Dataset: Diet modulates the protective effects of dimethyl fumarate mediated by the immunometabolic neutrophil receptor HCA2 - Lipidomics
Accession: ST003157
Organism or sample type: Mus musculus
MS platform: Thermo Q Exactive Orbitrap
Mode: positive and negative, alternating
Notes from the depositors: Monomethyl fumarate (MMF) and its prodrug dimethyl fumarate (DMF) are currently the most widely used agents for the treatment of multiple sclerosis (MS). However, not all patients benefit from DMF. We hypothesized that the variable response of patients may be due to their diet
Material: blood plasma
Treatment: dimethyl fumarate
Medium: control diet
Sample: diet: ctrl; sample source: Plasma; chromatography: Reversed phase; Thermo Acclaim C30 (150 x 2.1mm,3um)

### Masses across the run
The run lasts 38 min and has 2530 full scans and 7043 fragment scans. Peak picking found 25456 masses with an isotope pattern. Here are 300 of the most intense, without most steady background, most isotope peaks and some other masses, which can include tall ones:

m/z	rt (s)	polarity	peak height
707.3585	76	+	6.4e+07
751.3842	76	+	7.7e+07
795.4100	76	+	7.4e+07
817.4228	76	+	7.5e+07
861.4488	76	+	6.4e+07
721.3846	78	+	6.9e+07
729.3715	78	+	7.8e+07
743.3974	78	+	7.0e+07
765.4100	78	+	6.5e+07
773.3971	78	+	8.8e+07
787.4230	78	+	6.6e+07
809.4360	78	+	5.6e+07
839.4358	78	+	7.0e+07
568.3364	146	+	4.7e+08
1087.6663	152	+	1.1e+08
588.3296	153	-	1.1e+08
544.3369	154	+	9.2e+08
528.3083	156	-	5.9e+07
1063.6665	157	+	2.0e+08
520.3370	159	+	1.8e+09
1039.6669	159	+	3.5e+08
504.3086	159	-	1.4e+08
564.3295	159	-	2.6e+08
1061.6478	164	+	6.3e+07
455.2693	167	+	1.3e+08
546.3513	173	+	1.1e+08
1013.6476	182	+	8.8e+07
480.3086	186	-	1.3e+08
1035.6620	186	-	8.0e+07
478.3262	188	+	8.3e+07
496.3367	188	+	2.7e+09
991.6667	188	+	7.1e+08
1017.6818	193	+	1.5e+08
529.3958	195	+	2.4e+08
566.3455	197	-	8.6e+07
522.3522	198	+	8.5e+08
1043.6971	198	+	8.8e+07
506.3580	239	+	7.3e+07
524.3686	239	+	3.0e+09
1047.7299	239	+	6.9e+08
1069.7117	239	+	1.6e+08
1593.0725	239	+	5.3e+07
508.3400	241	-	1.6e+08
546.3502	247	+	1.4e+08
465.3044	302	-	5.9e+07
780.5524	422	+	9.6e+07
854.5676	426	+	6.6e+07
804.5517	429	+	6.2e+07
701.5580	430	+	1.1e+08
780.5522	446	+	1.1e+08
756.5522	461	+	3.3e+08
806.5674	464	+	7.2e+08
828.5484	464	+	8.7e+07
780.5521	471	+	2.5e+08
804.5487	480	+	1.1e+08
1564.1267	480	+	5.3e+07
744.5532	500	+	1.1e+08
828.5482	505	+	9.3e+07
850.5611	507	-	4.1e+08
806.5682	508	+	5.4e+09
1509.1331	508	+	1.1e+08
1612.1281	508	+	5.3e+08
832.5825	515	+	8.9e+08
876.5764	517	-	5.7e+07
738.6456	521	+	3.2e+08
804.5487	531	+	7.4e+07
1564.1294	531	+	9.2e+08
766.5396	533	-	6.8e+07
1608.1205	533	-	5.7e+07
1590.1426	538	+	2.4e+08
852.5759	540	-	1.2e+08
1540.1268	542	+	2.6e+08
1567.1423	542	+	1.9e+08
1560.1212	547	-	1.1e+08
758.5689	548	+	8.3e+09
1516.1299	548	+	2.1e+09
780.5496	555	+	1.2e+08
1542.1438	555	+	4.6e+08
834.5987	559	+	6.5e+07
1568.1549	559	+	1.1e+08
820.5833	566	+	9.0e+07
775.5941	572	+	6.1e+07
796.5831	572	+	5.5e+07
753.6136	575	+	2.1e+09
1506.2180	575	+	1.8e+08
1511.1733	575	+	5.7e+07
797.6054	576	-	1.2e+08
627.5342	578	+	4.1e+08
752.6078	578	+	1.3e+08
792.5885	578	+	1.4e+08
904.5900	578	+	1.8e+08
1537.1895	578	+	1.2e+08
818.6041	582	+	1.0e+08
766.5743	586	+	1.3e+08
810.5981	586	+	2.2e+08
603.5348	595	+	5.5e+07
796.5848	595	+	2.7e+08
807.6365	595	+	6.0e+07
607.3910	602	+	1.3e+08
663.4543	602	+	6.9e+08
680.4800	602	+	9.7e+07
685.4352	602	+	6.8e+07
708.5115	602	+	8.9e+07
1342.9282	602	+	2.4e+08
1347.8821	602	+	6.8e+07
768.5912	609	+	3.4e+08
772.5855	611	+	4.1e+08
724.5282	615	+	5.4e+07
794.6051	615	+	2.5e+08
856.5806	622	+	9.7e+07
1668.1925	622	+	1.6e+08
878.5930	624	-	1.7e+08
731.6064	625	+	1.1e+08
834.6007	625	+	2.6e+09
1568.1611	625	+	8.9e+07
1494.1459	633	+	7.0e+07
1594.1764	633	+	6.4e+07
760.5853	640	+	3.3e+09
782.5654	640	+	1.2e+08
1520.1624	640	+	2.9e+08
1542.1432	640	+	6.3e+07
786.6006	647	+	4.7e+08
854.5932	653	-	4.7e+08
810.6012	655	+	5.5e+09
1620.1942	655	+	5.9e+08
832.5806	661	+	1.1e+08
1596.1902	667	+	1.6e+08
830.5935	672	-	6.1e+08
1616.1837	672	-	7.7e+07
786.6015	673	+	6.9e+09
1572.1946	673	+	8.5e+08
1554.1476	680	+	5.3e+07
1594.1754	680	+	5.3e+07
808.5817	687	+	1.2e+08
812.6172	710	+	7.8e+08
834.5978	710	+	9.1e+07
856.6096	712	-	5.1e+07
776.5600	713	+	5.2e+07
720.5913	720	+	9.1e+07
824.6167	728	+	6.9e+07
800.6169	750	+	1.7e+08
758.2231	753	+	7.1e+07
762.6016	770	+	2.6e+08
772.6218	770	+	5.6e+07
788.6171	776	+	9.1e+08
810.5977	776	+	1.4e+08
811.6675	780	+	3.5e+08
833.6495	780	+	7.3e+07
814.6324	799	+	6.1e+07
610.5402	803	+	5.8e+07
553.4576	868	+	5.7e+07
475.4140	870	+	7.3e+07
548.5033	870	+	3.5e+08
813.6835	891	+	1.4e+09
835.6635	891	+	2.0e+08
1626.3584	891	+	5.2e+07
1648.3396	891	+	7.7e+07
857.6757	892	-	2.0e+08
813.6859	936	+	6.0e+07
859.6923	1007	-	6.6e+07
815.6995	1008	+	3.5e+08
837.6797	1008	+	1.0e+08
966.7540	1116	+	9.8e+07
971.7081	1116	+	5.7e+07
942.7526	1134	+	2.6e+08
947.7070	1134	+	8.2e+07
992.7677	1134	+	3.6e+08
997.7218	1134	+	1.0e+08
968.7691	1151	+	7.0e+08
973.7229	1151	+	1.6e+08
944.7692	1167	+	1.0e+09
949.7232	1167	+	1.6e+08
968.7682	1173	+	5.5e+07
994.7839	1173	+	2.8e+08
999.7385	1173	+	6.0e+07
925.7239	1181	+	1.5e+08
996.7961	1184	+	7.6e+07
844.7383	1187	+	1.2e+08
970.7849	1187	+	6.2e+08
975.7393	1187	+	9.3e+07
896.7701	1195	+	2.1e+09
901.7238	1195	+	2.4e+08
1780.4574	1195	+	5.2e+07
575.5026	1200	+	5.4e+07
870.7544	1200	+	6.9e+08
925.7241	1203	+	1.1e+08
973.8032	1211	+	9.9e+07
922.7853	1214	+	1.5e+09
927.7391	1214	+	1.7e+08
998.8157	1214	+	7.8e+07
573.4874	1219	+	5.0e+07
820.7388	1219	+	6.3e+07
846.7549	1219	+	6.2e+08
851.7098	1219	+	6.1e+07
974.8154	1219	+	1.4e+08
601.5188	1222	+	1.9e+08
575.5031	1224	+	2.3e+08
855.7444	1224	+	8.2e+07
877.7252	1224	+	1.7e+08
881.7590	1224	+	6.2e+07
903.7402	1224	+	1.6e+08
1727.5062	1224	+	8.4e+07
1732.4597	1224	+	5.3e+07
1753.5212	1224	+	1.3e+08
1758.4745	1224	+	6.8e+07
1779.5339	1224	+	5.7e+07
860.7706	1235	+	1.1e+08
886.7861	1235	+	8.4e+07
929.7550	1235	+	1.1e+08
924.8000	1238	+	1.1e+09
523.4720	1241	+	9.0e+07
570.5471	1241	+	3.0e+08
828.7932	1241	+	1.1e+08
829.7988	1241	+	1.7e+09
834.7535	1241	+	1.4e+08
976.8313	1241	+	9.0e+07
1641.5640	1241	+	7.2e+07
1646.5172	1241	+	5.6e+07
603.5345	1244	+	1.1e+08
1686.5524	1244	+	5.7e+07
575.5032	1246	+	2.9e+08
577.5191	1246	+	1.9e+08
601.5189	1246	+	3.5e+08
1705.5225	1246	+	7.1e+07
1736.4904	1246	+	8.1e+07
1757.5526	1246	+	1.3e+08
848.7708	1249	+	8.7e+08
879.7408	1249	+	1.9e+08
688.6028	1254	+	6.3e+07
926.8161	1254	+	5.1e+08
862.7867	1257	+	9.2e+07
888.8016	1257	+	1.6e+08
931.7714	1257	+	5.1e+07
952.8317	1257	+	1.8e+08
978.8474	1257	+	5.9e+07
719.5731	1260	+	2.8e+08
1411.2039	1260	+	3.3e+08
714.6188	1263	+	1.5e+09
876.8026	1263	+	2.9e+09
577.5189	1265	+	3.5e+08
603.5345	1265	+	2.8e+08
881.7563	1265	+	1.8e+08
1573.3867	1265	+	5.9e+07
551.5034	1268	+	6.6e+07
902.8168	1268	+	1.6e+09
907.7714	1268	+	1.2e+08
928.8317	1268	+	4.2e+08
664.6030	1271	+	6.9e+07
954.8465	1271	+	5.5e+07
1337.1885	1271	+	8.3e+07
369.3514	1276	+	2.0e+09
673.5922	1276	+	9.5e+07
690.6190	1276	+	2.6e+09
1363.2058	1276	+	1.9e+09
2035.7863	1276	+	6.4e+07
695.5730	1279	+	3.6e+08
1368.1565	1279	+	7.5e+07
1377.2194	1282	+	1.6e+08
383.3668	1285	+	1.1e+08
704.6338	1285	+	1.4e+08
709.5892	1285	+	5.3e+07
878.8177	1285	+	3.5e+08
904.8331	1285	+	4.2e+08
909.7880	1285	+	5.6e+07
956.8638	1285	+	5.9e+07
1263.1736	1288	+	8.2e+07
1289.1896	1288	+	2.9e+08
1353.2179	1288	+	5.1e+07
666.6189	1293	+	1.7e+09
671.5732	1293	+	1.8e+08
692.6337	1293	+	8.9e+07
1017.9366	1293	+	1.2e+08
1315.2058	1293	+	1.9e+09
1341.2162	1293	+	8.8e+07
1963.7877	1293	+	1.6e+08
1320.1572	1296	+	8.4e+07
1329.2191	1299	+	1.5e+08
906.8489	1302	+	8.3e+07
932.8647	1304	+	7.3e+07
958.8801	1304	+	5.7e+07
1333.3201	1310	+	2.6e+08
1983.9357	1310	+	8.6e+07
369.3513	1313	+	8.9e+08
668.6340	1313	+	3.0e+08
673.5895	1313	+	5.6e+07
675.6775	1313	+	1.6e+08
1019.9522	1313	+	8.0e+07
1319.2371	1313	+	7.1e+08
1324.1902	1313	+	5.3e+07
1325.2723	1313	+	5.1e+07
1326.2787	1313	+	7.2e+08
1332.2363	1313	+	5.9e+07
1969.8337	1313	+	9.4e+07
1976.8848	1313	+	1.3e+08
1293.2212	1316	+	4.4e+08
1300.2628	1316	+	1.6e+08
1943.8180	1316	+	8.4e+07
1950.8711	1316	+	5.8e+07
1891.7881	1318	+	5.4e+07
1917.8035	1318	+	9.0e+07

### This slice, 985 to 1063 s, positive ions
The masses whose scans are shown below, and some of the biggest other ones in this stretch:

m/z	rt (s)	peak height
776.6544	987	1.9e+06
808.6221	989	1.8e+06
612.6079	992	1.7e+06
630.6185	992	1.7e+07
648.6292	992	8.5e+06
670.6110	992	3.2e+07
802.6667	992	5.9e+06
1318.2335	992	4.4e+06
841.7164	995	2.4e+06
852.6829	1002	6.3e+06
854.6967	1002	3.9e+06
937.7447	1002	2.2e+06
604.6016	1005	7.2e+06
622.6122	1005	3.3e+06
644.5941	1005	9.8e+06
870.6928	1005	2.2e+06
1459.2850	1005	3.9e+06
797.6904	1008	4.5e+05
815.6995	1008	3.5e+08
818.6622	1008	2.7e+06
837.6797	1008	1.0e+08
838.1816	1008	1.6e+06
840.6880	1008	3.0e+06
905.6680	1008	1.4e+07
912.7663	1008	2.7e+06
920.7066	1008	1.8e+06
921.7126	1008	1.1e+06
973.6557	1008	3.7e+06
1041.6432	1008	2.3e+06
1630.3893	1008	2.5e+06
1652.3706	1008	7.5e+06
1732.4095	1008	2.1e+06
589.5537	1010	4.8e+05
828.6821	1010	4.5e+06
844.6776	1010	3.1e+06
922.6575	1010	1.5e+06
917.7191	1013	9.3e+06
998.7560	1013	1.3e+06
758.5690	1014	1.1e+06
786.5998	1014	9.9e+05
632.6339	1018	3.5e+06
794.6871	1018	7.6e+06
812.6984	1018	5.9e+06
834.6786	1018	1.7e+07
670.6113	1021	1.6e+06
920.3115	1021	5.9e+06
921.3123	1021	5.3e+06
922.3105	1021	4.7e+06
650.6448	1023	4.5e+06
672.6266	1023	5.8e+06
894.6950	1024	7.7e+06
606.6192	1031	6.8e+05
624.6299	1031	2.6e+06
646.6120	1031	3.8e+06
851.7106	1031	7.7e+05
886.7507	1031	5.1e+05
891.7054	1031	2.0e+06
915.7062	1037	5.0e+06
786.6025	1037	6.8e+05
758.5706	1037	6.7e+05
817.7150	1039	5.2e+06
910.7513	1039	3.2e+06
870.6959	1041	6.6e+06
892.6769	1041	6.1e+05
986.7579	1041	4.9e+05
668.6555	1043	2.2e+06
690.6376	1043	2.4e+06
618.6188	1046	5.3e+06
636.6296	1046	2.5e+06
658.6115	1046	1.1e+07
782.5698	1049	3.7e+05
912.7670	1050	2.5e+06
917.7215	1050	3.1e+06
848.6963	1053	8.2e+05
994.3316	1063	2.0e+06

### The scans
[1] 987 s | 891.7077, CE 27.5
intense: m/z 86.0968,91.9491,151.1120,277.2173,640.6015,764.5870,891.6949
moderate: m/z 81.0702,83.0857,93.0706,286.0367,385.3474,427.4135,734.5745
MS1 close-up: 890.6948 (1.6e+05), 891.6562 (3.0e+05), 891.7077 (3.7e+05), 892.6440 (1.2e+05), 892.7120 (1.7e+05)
Low-mass fragments fit 93.0706 C7H9+, 86.0968 C5H12N+, 83.0857 C6H11+, 81.0702 C6H9+.

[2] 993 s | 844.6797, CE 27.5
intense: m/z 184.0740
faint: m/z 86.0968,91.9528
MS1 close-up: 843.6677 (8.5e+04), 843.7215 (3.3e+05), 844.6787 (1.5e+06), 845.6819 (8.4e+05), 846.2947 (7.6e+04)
Level 3: PC 40:1 | C48H94NO8P | [M+H]+.

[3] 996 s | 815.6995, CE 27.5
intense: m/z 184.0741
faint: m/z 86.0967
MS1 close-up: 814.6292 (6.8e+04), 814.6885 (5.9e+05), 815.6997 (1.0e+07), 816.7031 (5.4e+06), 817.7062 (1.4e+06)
[M+H]+ of SM 42:1;O2, C47H95N2O6P.

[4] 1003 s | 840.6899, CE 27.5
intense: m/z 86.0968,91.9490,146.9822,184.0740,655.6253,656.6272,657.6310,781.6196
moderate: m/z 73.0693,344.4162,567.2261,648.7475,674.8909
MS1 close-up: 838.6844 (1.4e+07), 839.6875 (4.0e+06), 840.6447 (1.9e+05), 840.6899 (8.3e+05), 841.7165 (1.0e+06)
Neutral losses: C3H9N to 781.6196. Low-mass fragments fit 86.0968 C5H12N+.

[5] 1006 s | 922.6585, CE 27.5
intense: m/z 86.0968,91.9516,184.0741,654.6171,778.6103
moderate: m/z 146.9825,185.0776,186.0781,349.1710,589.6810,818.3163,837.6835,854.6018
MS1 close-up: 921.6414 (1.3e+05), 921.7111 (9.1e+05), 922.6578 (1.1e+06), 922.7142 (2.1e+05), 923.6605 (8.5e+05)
Neutral losses: C5H8 to 854.6018. Low-mass fragments fit 86.0968 C5H12N+.

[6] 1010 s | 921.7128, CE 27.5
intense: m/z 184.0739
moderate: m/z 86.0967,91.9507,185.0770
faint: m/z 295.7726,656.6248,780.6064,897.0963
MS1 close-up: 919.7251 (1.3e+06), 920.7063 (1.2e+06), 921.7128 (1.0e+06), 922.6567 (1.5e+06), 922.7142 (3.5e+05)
[M+H]+ of PC 46:5, C54H98NO8P. What was isolated is the M+1 isotope of that ion.

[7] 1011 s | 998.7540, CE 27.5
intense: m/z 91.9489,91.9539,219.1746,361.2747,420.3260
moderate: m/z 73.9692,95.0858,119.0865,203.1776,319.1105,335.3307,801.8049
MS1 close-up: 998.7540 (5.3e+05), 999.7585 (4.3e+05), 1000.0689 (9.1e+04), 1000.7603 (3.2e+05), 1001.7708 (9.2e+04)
Low-mass fragments fit 119.0865 C9H11+, 95.0858 C7H11+.

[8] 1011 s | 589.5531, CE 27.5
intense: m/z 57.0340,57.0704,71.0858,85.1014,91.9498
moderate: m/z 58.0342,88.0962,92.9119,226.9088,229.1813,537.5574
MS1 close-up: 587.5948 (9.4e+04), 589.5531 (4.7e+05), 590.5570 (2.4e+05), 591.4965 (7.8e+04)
Composition C39H73O3+; not identified further.

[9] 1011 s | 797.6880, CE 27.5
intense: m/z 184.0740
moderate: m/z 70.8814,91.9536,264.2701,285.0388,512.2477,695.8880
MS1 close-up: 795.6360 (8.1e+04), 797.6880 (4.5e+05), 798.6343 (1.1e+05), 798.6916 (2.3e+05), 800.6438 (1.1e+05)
Tentative composition C47H94N2O5P+. This ion alone may not settle the call.

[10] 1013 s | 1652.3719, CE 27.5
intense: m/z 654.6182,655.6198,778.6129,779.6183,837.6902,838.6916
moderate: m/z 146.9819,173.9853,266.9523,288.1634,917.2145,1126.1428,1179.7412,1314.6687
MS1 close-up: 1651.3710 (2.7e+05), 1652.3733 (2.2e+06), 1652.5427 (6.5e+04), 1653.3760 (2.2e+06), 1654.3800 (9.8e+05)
This mass peaks at the same time as that of scan 3, and the two masses fit one molecule, C47H95N2O6P, as [M+H]+ there and [2M+Na]+ here. So this ion is probably C94H190N4NaO12P2+.

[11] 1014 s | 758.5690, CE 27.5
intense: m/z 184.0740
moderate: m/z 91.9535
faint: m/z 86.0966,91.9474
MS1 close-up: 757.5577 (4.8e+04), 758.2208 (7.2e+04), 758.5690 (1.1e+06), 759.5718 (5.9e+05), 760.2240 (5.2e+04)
phosphatidylcholine; PC 34:2; C42H80NO8P; [M+H]+. Sum composition; the individual chains are not resolved.

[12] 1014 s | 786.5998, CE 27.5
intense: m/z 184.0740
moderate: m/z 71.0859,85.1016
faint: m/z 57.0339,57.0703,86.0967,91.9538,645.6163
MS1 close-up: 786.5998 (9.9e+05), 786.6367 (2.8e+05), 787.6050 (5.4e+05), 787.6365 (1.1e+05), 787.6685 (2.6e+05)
Lipid: PC 36:2 (C44H84NO8P, [M+H]+).

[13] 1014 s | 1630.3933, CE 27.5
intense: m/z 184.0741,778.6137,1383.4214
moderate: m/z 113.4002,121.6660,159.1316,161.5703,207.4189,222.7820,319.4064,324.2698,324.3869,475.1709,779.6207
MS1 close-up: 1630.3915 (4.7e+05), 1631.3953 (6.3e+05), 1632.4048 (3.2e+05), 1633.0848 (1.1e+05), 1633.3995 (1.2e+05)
This mass peaks at the same time as that of scan 3, and together they fit one molecule, C47H95N2O6P, as [M+H]+ there and [2M+H]+ here. Probably SM 42:1;O2, C47H95N2O6P, as [2M+H]+. This ion alone may not settle the call.

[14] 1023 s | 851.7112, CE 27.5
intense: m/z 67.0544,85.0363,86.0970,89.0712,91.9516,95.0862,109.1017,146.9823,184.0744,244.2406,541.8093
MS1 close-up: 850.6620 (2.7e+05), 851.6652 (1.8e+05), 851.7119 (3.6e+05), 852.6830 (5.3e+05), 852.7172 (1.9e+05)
Low-mass fragments fit 109.1017 C8H13+, 95.0862 C7H11+, 89.0712 C3H9N2O+, 86.0970 C5H12N+, 67.0544 C5H7+.

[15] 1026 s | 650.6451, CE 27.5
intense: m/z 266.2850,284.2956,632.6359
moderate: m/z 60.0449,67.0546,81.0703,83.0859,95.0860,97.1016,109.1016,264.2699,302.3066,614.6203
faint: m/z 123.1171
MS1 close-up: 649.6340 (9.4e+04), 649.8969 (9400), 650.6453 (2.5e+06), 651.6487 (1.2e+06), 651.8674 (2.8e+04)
Assigned product ions: 632.6359 C42H82NO2+, 284.2956 C18H38NO+. Tentatively the lipid Cer 42:1;O2 (C42H83NO3, [M+H]+).

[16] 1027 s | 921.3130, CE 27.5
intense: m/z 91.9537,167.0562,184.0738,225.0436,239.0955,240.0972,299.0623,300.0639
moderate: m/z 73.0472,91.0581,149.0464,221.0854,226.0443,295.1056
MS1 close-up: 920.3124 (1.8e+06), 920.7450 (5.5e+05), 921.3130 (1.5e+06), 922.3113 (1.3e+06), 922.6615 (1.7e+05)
Reads as siloxane background ion.

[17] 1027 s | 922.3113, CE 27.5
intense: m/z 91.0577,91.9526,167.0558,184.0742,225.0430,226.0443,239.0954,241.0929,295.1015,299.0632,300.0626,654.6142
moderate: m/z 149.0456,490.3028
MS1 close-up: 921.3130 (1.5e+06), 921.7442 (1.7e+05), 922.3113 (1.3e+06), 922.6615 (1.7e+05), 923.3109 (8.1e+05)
Reads as siloxane background ion.

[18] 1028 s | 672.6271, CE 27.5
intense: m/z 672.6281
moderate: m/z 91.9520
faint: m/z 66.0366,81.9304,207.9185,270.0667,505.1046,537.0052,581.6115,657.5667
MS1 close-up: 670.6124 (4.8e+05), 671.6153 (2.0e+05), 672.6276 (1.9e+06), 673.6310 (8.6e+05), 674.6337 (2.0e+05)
Elutes with scan 15, and the two masses fit one molecule, C42H83NO3, as [M+H]+ there and [M+Na]+ here. The ion is then C42H83NNaO3+.

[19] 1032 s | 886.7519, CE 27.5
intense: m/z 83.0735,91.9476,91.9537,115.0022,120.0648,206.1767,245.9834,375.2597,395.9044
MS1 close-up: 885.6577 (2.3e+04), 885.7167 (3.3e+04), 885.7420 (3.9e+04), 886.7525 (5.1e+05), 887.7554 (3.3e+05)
Low-mass fragments fit 120.0648 C4H10NO3+, 115.0022 C4H3O4+.

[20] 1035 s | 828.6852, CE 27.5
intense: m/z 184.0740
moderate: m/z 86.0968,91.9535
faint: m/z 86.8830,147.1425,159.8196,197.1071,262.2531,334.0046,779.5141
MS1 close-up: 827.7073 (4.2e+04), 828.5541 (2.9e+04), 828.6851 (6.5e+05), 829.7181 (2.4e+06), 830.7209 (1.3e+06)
[M+H]+ of PC O-40:2, C48H94NO7P (rule-based lipid annotation).

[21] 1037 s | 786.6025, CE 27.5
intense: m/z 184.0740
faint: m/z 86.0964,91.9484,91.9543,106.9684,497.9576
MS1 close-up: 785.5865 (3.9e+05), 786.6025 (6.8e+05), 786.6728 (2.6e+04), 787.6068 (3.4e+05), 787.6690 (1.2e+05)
phosphatidylcholine; PC 36:2; C44H84NO8P; [M+H]+. Sum composition; the individual chains are not resolved.

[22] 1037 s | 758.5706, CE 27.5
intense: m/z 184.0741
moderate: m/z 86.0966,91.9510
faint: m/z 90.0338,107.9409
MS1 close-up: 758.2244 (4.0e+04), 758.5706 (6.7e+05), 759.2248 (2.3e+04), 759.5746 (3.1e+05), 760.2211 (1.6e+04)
Lipid: PC 34:2 (C42H80NO8P, [M+H]+).

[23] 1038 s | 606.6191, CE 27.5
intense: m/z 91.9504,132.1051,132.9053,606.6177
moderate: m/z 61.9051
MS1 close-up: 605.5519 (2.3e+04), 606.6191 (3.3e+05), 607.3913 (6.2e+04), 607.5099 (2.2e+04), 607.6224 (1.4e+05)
Tentative composition C40H80NO2+. This ion alone may not settle the call. Some main peaks are unassigned, so the spectrum may be mixed.

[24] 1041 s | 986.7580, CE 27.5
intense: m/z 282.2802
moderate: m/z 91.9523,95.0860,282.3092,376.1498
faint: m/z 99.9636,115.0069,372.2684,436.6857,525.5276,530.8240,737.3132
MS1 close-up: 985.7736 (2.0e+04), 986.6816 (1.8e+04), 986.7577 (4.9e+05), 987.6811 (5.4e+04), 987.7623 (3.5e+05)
Tentative composition C59H105NO8P+. This scan alone may not settle the call.
Possible structures for C59H104NO8P [M+H]+ (probability): CCC=CCC=CCC=CCC=CCC=CCCCC(=O)OC(COC=CCCCCCCC=CCCCCCCCC)COP(=O)(O)OCCNC(=O)CCCCCCCCCCCCCCC: 0.07; CCCCCC=CCC=CCC=CCC=CCCCC(=O)OC(COC=CCCCCCCC=CCC=CCCCCC)COP(=O)(O)OCCNC(=O)CCCCCCCCCCCCCCC: 0.04; CCC=CCC=CCC=CCC=CCC=CCCCC(=O)OC(COC=CCCCCCCCCCCC=CCCCC)COP(=O)(O)OCCNC(=O)CCCCCCCCCCCCCCC: 0.03; CCC=CCC=CCC=CCC=CCC=CCC=CCCCCC(=O)OC(COC=CCCCCCCCCCCCC)COP(=O)(O)OCCNC(=O)CCCCCCCCCCCCCCC: 0.03; CCC=CCC=CCC=CCC=CCCCCCCC(=O)OC(COC=CCCCCCCC=CCC=CCCCCC)COP(=O)(O)OCCNC(=O)CCCCCCCCCCCCCCC: 0.03; other: 0.80

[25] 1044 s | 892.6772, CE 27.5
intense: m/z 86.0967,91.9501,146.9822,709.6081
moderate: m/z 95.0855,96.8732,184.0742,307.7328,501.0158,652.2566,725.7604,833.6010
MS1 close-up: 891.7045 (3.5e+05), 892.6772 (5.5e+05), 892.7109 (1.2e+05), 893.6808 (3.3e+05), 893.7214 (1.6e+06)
Ion C50H96NNaO8P+, likely [M+Na]+ of C50H96NO8P; structure open. Class: Glycerophospholipids.

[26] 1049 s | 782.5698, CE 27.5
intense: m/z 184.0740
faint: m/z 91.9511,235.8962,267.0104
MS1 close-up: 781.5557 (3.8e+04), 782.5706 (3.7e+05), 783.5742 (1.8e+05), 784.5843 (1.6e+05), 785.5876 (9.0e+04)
Ion C44H81NO8P+, likely [M+H]+ of C44H80NO8P; structure open.

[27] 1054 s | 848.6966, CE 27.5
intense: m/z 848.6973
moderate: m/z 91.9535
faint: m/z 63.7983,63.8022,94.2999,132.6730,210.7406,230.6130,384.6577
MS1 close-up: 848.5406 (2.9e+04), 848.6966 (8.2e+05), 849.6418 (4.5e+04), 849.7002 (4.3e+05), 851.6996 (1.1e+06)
Composition C49H95NNaO8+; not identified further. This ion alone may not settle the call.

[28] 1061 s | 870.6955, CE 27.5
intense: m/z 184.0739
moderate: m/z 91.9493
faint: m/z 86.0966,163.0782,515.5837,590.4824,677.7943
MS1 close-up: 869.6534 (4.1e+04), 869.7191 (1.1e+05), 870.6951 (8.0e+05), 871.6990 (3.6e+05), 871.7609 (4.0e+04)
This mass peaks at the same time as that of scan 25, and together they fit one molecule, C50H96NO8P, as [M+Na]+ there and [M+H]+ here. Assigned product ions: 184.0739 C5H15NO4P+, 86.0966 C5H12N+. Fragments are those of a phosphatidylcholine. Mass fits PC 42:2, C50H96NO8P, as [M+H]+.

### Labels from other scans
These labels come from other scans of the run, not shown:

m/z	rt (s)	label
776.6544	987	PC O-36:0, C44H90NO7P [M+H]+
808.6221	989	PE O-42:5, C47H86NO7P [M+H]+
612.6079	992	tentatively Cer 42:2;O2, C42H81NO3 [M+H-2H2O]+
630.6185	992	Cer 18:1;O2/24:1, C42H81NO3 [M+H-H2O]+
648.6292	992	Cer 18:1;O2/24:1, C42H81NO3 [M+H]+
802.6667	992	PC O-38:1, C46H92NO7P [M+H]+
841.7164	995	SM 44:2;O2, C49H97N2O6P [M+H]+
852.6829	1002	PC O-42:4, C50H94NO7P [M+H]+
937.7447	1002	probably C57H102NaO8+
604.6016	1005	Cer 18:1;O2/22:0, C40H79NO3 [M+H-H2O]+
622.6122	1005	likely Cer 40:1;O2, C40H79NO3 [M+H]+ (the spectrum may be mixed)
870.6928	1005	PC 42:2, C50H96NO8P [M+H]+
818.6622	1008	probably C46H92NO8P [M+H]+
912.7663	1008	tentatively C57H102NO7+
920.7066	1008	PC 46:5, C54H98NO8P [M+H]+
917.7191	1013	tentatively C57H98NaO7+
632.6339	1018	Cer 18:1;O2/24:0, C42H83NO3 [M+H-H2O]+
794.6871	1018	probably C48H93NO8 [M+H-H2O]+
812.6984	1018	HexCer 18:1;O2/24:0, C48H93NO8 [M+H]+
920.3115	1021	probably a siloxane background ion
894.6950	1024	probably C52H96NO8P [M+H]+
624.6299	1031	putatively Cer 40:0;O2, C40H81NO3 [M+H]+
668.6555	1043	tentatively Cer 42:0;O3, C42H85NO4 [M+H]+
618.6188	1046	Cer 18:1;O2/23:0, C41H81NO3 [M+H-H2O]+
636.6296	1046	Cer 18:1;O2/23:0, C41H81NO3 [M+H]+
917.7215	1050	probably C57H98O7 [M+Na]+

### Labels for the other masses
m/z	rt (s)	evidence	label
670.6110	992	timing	probably [M+Na]+ of the molecule that gives 648.6292 (Cer 18:1;O2/24:1)
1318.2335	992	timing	probably [2M+Na]+ of the molecule that gives 648.6292 (Cer 18:1;O2/24:1)
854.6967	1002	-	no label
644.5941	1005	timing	probably [M+Na]+ of the molecule that gives 622.6122 (likely Cer 40:1;O2)
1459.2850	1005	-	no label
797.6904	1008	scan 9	tentatively C47H94N2O5P+
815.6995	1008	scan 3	SM 42:1;O2, C47H95N2O6P [M+H]+
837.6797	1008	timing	probably [M+Na]+ of the molecule that gives 815.6995 (SM 42:1;O2)
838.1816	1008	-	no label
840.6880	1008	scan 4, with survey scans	probably an isotope peak of 837.6797
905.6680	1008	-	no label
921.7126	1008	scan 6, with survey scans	probably an isotope peak of 920.7066
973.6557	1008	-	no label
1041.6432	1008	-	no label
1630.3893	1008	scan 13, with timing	probably [2M+H]+ of the molecule that gives 815.6995 (SM 42:1;O2)
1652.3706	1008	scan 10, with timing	probably [2M+Na]+ of the molecule that gives 815.6995 (SM 42:1;O2)
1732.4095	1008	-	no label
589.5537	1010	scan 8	C39H73O3+
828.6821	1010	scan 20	PC O-40:2, C48H94NO7P [M+H]+
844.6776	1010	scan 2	PC 40:1, C48H94NO8P [M+H]+
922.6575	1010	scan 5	no label
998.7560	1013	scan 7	no label
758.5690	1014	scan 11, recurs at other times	PC 34:2, C42H80NO8P [M+H]+ (perhaps background, or a peak's tail)
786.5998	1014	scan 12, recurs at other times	PC 36:2, C44H84NO8P [M+H]+ (perhaps background, or a peak's tail)
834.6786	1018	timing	probably [M+Na]+ of the molecule that gives 812.6984 (HexCer 18:1;O2/24:0)
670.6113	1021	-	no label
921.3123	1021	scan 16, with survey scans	probably an isotope peak of 920.3115
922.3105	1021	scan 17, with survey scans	probably an isotope peak of 920.3115
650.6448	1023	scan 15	tentatively Cer 42:1;O2, C42H83NO3 [M+H]+
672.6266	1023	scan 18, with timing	probably [M+Na]+ of the molecule that gives 650.6448 (tentatively Cer 42:1;O2)
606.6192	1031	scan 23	tentatively C40H80NO2+ (the spectrum may be mixed)
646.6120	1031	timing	probably [M+Na]+ of the molecule that gives 624.6299 (putatively Cer 40:0;O2)
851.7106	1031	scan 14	no label
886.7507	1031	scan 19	no label
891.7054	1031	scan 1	no label
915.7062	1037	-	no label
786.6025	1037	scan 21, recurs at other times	PC 36:2, C44H84NO8P [M+H]+ (perhaps background, or a peak's tail)
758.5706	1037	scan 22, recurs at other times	PC 34:2, C42H80NO8P [M+H]+ (perhaps background, or a peak's tail)
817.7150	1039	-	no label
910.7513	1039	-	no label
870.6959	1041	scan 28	PC 42:2, C50H96NO8P [M+H]+
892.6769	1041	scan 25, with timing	probably [M+Na]+ of the molecule that gives 870.6959 (PC 42:2)
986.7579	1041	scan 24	tentatively C59H105NO8P+
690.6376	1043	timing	probably [M+Na]+ of the molecule that gives 668.6555 (tentatively Cer 42:0;O3)
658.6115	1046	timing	probably [M+Na]+ of the molecule that gives 636.6296 (Cer 18:1;O2/23:0)
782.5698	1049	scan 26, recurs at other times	probably C44H80NO8P [M+H]+ (perhaps background, or a peak's tail)
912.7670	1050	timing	probably [M+NH4]+ of the molecule that gives 917.7215 (C57H98O7)
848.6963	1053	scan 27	probably C49H95NNaO8+
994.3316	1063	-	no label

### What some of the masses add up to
- At 992 s, 3 masses probably come from one molecule, Cer 18:1;O2/24:1 (C42H81NO3): 648.6292 [M+H]+, 670.6110 [M+Na]+ and 1318.2335 [2M+Na]+.
- At 1005 s, 2 masses probably come from one molecule, likely Cer 40:1;O2 (C40H79NO3): 622.6122 [M+H]+ and 644.5941 [M+Na]+.
- At 1008 s, 4 masses probably come from one molecule, SM 42:1;O2 (C47H95N2O6P): 815.6995 [M+H]+, 837.6797 [M+Na]+, 1630.3893 [2M+H]+ and 1652.3706 [2M+Na]+.
- At 1018 s, 2 masses probably come from one molecule, HexCer 18:1;O2/24:0 (C48H93NO8): 812.6984 [M+H]+ and 834.6786 [M+Na]+.
- At 1023 s, 2 masses probably come from one molecule, tentatively Cer 42:1;O2 (C42H83NO3): 650.6448 [M+H]+ and 672.6266 [M+Na]+.
- At 1031 s, 2 masses probably come from one molecule, putatively Cer 40:0;O2 (C40H81NO3): 624.6299 [M+H]+ and 646.6120 [M+Na]+.
- At 1041 s, 2 masses probably come from one molecule, PC 42:2 (C50H96NO8P): 870.6959 [M+H]+ and 892.6769 [M+Na]+.
- At 1043 s, 2 masses probably come from one molecule, tentatively Cer 42:0;O3 (C42H85NO4): 668.6555 [M+H]+ and 690.6376 [M+Na]+.
- At 1046 s, 2 masses probably come from one molecule, Cer 18:1;O2/23:0 (C41H81NO3): 636.6296 [M+H]+ and 658.6115 [M+Na]+.
- At 1050 s, 2 masses probably come from one molecule, C57H98O7: 917.7215 [M+Na]+ and 912.7670 [M+NH4]+.